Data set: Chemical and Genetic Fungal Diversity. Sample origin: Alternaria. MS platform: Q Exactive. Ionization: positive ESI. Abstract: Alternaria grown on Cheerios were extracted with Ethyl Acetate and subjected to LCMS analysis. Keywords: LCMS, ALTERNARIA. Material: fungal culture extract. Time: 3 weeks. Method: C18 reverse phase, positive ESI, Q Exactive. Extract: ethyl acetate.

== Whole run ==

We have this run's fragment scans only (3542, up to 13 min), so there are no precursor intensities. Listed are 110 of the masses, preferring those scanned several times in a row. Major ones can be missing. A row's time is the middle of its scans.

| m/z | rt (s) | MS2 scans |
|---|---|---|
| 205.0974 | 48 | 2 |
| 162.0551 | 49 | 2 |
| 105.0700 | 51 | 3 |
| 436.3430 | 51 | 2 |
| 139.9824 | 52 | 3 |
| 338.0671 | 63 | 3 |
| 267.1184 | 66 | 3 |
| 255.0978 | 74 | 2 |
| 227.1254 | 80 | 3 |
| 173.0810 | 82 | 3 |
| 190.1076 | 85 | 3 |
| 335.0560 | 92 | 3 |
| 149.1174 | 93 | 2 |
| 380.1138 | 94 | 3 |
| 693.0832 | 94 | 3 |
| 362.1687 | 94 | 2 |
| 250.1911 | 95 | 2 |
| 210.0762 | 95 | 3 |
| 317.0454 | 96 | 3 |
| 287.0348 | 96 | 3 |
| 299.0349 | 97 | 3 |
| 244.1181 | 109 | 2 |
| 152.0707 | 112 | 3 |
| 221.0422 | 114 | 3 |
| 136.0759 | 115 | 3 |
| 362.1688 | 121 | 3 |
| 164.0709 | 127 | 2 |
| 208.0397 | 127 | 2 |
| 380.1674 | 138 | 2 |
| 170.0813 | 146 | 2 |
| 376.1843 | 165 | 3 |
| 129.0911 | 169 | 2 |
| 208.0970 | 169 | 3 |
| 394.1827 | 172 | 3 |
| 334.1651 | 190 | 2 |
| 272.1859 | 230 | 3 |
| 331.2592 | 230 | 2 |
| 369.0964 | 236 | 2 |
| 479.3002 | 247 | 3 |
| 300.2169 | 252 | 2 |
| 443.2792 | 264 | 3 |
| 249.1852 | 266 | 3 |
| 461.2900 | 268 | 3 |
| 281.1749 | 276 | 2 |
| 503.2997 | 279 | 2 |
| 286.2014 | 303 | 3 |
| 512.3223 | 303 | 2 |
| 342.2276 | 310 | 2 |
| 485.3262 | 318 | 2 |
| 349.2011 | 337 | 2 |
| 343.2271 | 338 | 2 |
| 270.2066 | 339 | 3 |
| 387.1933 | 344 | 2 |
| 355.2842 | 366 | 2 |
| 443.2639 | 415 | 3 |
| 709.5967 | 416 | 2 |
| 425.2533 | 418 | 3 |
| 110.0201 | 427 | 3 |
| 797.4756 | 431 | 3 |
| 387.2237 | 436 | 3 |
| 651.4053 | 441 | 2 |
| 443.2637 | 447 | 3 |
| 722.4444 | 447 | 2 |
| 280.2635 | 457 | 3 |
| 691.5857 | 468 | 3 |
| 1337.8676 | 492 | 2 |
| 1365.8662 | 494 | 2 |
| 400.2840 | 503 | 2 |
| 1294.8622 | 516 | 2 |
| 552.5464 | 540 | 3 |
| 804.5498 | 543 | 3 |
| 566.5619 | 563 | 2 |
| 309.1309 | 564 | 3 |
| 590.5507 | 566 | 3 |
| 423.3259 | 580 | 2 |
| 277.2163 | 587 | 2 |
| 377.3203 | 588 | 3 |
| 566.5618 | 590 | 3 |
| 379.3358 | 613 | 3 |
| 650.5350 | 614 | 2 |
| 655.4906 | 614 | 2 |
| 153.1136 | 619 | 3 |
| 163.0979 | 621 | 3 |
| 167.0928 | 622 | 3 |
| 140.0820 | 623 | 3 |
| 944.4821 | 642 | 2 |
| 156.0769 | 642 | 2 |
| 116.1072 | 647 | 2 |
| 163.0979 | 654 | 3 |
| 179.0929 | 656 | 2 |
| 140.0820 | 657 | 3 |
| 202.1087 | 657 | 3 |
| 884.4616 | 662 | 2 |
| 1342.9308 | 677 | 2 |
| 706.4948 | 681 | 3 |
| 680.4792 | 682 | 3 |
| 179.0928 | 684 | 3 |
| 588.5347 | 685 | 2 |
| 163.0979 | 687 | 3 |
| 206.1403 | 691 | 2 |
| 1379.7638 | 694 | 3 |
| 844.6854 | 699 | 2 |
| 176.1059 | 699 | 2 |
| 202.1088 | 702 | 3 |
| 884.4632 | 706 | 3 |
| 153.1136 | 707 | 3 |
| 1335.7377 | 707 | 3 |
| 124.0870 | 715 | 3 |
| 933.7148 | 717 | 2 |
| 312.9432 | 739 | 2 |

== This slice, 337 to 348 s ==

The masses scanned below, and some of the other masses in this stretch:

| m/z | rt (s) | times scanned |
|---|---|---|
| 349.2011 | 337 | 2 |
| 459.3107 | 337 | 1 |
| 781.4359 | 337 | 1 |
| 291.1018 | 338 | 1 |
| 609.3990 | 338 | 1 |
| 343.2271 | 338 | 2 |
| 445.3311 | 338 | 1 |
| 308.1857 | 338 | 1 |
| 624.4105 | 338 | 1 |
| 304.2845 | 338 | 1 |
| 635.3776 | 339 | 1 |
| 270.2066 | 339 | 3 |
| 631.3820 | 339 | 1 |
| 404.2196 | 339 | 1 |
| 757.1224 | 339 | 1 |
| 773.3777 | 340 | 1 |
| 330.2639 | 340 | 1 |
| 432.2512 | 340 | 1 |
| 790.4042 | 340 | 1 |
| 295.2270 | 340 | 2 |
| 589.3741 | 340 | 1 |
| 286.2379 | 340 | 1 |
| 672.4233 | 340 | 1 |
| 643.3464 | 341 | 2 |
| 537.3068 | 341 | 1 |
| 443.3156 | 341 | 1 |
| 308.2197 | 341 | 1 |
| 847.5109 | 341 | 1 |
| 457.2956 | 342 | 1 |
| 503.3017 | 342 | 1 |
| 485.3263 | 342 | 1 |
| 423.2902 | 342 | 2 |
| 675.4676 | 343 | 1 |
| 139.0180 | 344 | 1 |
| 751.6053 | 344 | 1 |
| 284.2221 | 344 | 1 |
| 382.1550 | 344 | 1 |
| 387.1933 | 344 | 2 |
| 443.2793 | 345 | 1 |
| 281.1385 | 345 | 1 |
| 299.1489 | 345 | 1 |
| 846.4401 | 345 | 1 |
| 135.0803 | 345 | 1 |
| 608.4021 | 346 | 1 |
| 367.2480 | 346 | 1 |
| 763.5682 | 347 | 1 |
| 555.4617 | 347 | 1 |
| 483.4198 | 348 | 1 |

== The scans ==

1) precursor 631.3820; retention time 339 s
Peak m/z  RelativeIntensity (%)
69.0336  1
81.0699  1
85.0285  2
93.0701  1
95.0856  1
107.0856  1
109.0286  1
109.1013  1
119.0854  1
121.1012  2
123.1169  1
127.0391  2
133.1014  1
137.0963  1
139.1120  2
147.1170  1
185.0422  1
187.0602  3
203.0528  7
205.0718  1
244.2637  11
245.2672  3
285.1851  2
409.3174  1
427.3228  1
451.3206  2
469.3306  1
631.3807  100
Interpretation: Ion formula C34H56NaO9+; adduct and structure open. Another ion of the same compound would help confirm this.

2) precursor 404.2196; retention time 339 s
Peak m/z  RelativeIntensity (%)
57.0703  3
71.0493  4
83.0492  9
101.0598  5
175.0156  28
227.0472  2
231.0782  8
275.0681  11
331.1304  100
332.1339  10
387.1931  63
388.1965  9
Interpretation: Likely metal adduct ion.

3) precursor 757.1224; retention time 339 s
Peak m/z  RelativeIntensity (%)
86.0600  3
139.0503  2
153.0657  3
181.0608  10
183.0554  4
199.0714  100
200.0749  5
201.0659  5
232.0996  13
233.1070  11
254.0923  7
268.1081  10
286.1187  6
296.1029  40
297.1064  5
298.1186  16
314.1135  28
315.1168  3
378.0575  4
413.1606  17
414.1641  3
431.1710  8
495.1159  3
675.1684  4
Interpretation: C32H32N6O8S4, seen as [M+H]+. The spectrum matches Verticillin D, CC(O)C12SSC3(C(=O)N1C)C(O)C1(C45c6ccccc6NC4N4C(=O)C6(C(C)O)SSC4(C(=O)N6C)C5O)c4ccccc4NC1N3C2=O (MSI level 2). Belongs to Organoheterocyclic compounds / Indoles and derivatives.

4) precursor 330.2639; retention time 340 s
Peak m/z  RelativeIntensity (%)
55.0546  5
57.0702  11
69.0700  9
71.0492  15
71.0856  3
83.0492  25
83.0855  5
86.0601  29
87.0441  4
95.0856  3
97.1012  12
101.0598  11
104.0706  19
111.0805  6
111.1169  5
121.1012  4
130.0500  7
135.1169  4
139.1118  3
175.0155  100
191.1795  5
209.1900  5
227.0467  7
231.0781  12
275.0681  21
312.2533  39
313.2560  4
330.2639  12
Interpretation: Peaks explained: 312.2533 C18H34NO3+, 86.0601 C4H8NO+, 83.0492 C5H7O+. C18H36NO4+; most likely C18H35NO4 as [M+H]+. No structure assigned.

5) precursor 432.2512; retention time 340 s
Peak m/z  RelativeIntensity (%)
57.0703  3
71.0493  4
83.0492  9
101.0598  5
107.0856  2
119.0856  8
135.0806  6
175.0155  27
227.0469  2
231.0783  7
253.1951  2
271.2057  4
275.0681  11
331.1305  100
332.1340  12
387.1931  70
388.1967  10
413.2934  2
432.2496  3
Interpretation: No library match. Ranked ion formulas (unconfirmed): C21H39NO6P+ 0.17. Losses from the precursor: C2H7N to 387.1931. By mass alone: 135.0806 C9H11O+, 119.0856 C9H11+, 83.0492 C5H7O+.

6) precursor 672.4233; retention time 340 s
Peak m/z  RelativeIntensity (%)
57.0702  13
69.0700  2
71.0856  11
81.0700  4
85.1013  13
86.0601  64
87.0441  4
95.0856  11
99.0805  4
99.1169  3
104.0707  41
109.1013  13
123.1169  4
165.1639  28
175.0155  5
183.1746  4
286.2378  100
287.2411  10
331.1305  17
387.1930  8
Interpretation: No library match. Ranked ion formulas (unconfirmed): C35H63NO9P+ 0.65. If C35H63NO9P+: assigned ions: 286.2378 C16H32NO3+, 104.0707 C4H10NO2+, 86.0601 C4H8NO+.

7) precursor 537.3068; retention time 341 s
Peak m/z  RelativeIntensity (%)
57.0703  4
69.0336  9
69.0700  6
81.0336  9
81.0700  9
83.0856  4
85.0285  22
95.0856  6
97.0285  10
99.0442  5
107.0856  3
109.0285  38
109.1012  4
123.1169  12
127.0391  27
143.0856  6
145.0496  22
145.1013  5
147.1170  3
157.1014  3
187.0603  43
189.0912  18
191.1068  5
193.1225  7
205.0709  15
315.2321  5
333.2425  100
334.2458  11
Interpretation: Tentative composition C29H45O9+.
Chance of each structure for C29H44O9 [M+H]+:
  Actodigin, CC12CCC(OC3OC(CO)C(O)C(O)C3O)CC1CCC1C2CCC2(C)C(C3=CCOC3=O)CCC12O (0.31)
  something else (0.69)

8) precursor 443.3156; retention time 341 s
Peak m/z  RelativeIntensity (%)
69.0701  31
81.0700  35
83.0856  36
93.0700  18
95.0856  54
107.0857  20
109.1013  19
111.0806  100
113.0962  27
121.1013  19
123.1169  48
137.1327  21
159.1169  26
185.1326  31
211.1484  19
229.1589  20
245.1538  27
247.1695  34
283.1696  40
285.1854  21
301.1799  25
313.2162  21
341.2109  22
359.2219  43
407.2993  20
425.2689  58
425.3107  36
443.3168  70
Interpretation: Assigned product ions: 111.0806 C7H11O+, 95.0856 C7H11+. Ion formula C28H43O4+; adduct and structure open. Class: Steroids and steroid derivatives.

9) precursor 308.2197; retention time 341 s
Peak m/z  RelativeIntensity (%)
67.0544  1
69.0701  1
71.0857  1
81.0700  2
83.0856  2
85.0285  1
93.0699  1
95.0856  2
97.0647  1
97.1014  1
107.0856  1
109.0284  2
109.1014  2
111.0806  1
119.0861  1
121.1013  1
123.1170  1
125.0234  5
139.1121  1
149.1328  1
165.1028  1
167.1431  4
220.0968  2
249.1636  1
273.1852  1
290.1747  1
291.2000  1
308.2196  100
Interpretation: C16H31NNaO3+; most likely C16H31NO3 as [M+Na]+. No structure assigned. Class: Carboxylic acids and derivatives. Another ion of the same compound would help confirm this.

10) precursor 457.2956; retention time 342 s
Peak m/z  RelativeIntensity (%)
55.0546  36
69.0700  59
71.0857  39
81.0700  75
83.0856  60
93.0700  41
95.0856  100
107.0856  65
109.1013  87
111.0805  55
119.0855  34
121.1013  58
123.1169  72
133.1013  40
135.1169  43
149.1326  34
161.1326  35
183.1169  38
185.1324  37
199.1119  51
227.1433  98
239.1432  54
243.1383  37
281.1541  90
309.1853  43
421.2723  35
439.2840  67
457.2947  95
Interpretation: Fragment formulas: 281.1541 C19H21O2+, 227.1433 C16H19O+, 95.0856 C7H11+. Tentative composition C28H41O5+.

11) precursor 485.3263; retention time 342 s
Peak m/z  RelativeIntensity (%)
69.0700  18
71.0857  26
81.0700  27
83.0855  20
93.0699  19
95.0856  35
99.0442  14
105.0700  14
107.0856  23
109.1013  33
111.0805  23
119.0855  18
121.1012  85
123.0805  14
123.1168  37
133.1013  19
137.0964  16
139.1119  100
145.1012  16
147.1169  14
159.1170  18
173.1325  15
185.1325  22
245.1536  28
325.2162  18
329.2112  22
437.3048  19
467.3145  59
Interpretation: Fragments: 467.3145 C30H43O4+, 139.1119 C9H15O+, 95.0856 C7H11+. Ion formula C30H45O5+; adduct and structure open.

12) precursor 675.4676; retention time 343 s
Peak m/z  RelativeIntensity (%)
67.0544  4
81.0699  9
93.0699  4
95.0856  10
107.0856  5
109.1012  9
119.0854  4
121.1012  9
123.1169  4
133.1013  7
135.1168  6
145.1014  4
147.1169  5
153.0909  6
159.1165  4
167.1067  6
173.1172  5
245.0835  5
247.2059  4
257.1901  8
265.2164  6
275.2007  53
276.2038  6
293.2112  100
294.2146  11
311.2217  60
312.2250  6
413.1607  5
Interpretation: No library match. No confident formula. By mass alone: 135.1168 C10H15+, 133.1013 C10H13+, 109.1012 C8H13+, 95.0856 C7H11+, 81.0699 C6H9+.

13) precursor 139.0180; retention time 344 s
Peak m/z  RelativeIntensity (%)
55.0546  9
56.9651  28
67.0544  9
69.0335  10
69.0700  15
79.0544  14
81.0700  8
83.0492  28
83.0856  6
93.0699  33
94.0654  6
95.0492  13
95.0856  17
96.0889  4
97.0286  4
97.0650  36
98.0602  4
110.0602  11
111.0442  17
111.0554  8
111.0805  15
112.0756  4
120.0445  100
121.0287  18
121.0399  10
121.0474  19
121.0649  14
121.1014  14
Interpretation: Probably not a sample metabolite as such: calcium adduct ion, CaC4H7N2O+. This scan alone may not settle the call.

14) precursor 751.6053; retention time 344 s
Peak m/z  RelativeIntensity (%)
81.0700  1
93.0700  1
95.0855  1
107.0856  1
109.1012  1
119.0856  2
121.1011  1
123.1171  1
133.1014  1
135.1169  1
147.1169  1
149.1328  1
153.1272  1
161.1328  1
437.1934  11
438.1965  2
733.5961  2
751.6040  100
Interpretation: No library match. No confident formula. Losses from the precursor: H2O to 733.5961. By mass alone: 135.1169 C10H15+, 119.0856 C9H11+, 109.1012 C8H13+, 95.0855 C7H11+, 81.0700 C6H9+.

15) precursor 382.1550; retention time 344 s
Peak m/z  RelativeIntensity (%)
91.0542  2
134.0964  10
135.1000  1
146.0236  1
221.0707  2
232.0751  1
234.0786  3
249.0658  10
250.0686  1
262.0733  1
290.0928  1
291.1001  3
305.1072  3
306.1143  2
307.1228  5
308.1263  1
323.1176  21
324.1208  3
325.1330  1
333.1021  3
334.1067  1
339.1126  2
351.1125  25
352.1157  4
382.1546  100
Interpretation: Assigned ions: 351.1125 C23H15N2O2+, 323.1176 C22H15N2O+, 134.0964 C9H12N+. [M+H]+ of C24H19N3O2, probably Benzomalvin-A, CN1C(=O)c2ccccc2-n2c(nc3ccccc3c2=O)C1Cc1ccccc1. Class: Pyrimidodiazepines.
Chance of each structure for C24H19N3O2 [M+H]+:
  Benzomalvin-A, CN1C(=O)c2ccccc2-n2c(nc3ccccc3c2=O)C1Cc1ccccc1 (0.87)
  something else (0.13)

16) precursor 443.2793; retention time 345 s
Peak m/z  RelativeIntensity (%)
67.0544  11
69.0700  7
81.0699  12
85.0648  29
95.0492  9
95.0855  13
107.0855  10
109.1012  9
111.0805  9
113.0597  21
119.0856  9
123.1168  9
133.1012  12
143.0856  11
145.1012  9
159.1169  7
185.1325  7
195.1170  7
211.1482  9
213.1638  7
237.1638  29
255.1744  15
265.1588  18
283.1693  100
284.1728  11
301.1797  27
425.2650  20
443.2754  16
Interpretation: Peaks explained: 301.1797 C19H25O3+, 283.1693 C19H23O2+, 237.1638 C18H21+, 85.0648 C5H9O+. Ion formula C27H39O5+; adduct and structure open.

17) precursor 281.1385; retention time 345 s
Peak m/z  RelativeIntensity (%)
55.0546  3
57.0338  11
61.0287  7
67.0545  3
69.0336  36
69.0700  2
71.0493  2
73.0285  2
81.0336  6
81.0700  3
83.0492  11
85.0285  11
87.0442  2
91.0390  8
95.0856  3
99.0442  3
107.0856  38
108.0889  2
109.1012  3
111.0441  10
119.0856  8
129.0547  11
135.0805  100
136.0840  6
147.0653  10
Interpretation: Fragment formulas: 135.0805 C9H11O+, 107.0856 C8H11+, 69.0336 C4H5O+. Ion formula C15H21O5+; adduct and structure open.
Chance of each structure for C15H22O6 [M+H-H2O]+:
  Cc1ccc(C2OC(CO)C(O)C(C(O)CO)O2)cc1C (0.27)
  Cc1ccc(C2OCC(O)C(C(O)C(O)CO)O2)cc1C (0.09)
  Cc1ccc(C2OCC(O)C(C(O)C(O)CO)O2)c(C)c1 (0.07)
  something else (0.57)

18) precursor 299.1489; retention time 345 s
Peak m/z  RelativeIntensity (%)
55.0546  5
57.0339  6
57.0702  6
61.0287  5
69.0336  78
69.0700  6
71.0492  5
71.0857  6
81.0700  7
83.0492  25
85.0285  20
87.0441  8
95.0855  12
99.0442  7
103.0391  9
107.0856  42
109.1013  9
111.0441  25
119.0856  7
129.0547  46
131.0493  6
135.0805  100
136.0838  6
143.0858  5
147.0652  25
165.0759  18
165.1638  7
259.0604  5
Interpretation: Fragments: 147.0652 C6H11O4+, 135.0805 C9H11O+, 129.0547 C6H9O3+, 111.0441 C6H7O2+, 107.0856 C8H11+, 69.0336 C4H5O+. C15H23O6+; most likely C15H22O6 as [M+H]+. No structure assigned.
Chance of each structure for C15H22O6 [M+H]+:
  Cc1ccc(C2OCC(O)C(C(O)C(O)CO)O2)cc1C (0.14)
  Cc1ccc(C2OC(CO)C(O)C(C(O)CO)O2)cc1C (0.11)
  Cc1ccc(C2OCC(O)C(C(O)C(O)CO)O2)c(C)c1 (0.05)
  something else (0.70)

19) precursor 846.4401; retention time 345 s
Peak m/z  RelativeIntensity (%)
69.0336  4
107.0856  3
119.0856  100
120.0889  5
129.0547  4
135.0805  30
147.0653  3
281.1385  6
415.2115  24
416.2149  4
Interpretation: Tentatively Dimethyldibenzylidene sorbitol, Cc1ccc(C2OC3COC(c4ccc(C)c(C)c4)OC3C(C(O)CO)O2)cc1C or a related isomer (C24H30O6, [2M+NH4]+). Another ion of the same compound would help confirm this.

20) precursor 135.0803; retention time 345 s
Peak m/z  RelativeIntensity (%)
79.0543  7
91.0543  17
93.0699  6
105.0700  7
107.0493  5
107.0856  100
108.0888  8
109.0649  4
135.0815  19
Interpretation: Assigned ions: 107.0856 C8H11+, 91.0543 C7H7+. Ion formula C9H11O+; adduct and structure open. Class: Benzene and substituted derivatives.

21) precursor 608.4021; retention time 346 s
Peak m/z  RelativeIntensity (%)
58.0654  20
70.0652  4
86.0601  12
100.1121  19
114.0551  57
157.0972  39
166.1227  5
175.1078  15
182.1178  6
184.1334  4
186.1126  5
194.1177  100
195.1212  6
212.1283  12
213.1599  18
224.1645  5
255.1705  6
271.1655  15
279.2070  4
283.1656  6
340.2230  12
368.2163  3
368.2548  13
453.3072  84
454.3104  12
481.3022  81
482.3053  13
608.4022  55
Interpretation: Assigned product ions: 453.3072 C23H41N4O5+, 194.1177 C11H16NO2+. C31H54N5O7+; most likely C31H53N5O7 as [M+H]+. No structure assigned. Class: Peptidomimetics.
Chance of each structure for C31H53N5O7 [M+H]+:
  CCC(C)C1NC(=O)C2CCCN2C(=O)C(C(C)CC)OC(=O)CCNC(=O)C(C)N(C)C(=O)C(C(C)CC)N(C)C1=O (0.07)
  CCC(C)C1N=C(O)C2CCCN2C(=O)C(CC(C)C)OC(=O)CCN=C(O)C(C)N(C)C(=O)C(C(C)CC)N(C)C1=O (0.06)
  something else (0.87)

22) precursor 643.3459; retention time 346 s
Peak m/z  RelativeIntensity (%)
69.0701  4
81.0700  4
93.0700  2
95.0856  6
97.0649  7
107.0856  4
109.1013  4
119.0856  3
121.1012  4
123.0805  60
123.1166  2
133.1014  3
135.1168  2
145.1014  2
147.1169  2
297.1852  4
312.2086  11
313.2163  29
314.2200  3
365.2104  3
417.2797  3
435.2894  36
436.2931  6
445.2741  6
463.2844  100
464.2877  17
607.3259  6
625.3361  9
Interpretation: Fragments: 463.2844 C30H39O4+, 123.0805 C8H11O+. Tentatively Sodagnitin C, C=C(C1=CC(=O)C(C)(C)O1)C1CC=C(C2CCC3C2(C)CCC2C(C)(C)C(=O)C(OC(=O)CC(C)(O)CC(=O)O)CC23C)C(O)O1 or a related isomer (C36H50O10, [M+H]+).
Chance of each structure for C36H50O10 [M+H]+:
  Sodagnitin C, C=C(C1=CC(=O)C(C)(C)O1)C1CC=C(C2CCC3C2(C)CCC2C(C)(C)C(=O)C(OC(=O)CC(C)(O)CC(=O)O)CC23C)C(O)O1 (0.32)
  something else (0.68)

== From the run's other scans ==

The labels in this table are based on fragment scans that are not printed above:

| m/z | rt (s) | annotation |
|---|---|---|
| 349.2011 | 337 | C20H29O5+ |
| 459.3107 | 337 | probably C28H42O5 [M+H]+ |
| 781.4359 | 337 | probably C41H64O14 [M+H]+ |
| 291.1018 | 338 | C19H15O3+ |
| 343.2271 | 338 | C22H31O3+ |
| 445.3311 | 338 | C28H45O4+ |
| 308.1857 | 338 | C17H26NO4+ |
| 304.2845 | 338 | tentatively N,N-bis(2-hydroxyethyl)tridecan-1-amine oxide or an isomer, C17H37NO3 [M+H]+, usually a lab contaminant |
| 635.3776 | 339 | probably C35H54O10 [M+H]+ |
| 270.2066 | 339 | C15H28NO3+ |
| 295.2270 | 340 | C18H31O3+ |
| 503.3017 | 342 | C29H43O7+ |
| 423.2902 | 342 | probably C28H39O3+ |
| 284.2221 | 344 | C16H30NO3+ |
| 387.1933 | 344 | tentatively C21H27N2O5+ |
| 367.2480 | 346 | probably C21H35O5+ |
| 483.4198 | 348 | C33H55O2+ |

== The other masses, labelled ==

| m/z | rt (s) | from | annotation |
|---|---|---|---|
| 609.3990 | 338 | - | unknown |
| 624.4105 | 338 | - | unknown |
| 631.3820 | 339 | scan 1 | probably C34H56NaO9+ |
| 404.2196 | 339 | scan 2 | probably a metal adduct ion |
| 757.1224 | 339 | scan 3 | putatively Verticillin D, C32H32N6O8S4 [M+H]+ |
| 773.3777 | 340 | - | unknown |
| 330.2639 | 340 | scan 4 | probably C18H35NO4 [M+H]+ |
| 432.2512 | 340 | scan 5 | unknown |
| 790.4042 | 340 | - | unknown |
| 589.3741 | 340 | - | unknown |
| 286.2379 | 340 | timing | probably [M+H]+ of the molecule that gives 308.2197 (C16H31NO3) |
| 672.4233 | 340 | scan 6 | unknown |
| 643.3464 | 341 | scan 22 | tentatively Sodagnitin C or an isomer, C36H50O10 [M+H]+ |
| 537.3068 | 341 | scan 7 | tentatively C29H45O9+ |
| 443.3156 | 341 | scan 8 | C28H43O4+ |
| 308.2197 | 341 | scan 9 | probably C16H31NO3 [M+Na]+ |
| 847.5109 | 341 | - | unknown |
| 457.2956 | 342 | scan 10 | tentatively C28H41O5+ |
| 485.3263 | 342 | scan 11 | C30H45O5+ |
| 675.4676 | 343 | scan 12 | unknown |
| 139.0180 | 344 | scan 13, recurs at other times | probably a calcium adduct ion (perhaps background, or a peak's tail) |
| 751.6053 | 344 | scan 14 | unknown |
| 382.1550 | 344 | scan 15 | likely Benzomalvin-A, C24H19N3O2 [M+H]+ |
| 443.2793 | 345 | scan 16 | C27H39O5+ |
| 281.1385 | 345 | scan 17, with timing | probably [M+H-H2O]+ of the molecule that gives 299.1489 (C15H22O6) |
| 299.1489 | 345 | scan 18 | probably C15H22O6 [M+H]+ |
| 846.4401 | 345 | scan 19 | tentatively Dimethyldibenzylidene sorbitol or an isomer, C24H30O6 [2M+NH4]+ |
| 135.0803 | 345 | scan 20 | C9H11O+ |
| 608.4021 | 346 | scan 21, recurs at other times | probably C31H53N5O7 [M+H]+ (perhaps background, or a peak's tail) |
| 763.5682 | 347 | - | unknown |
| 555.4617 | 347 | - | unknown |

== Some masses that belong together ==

- At 341 s, 2 masses probably come from one molecule, C16H31NO3: 308.2197 [M+Na]+ and 286.2379 [M+H]+.
- At 345 s, 2 masses probably come from one molecule, C15H22O6: 299.1489 [M+H]+ and 281.1385 [M+H-H2O]+.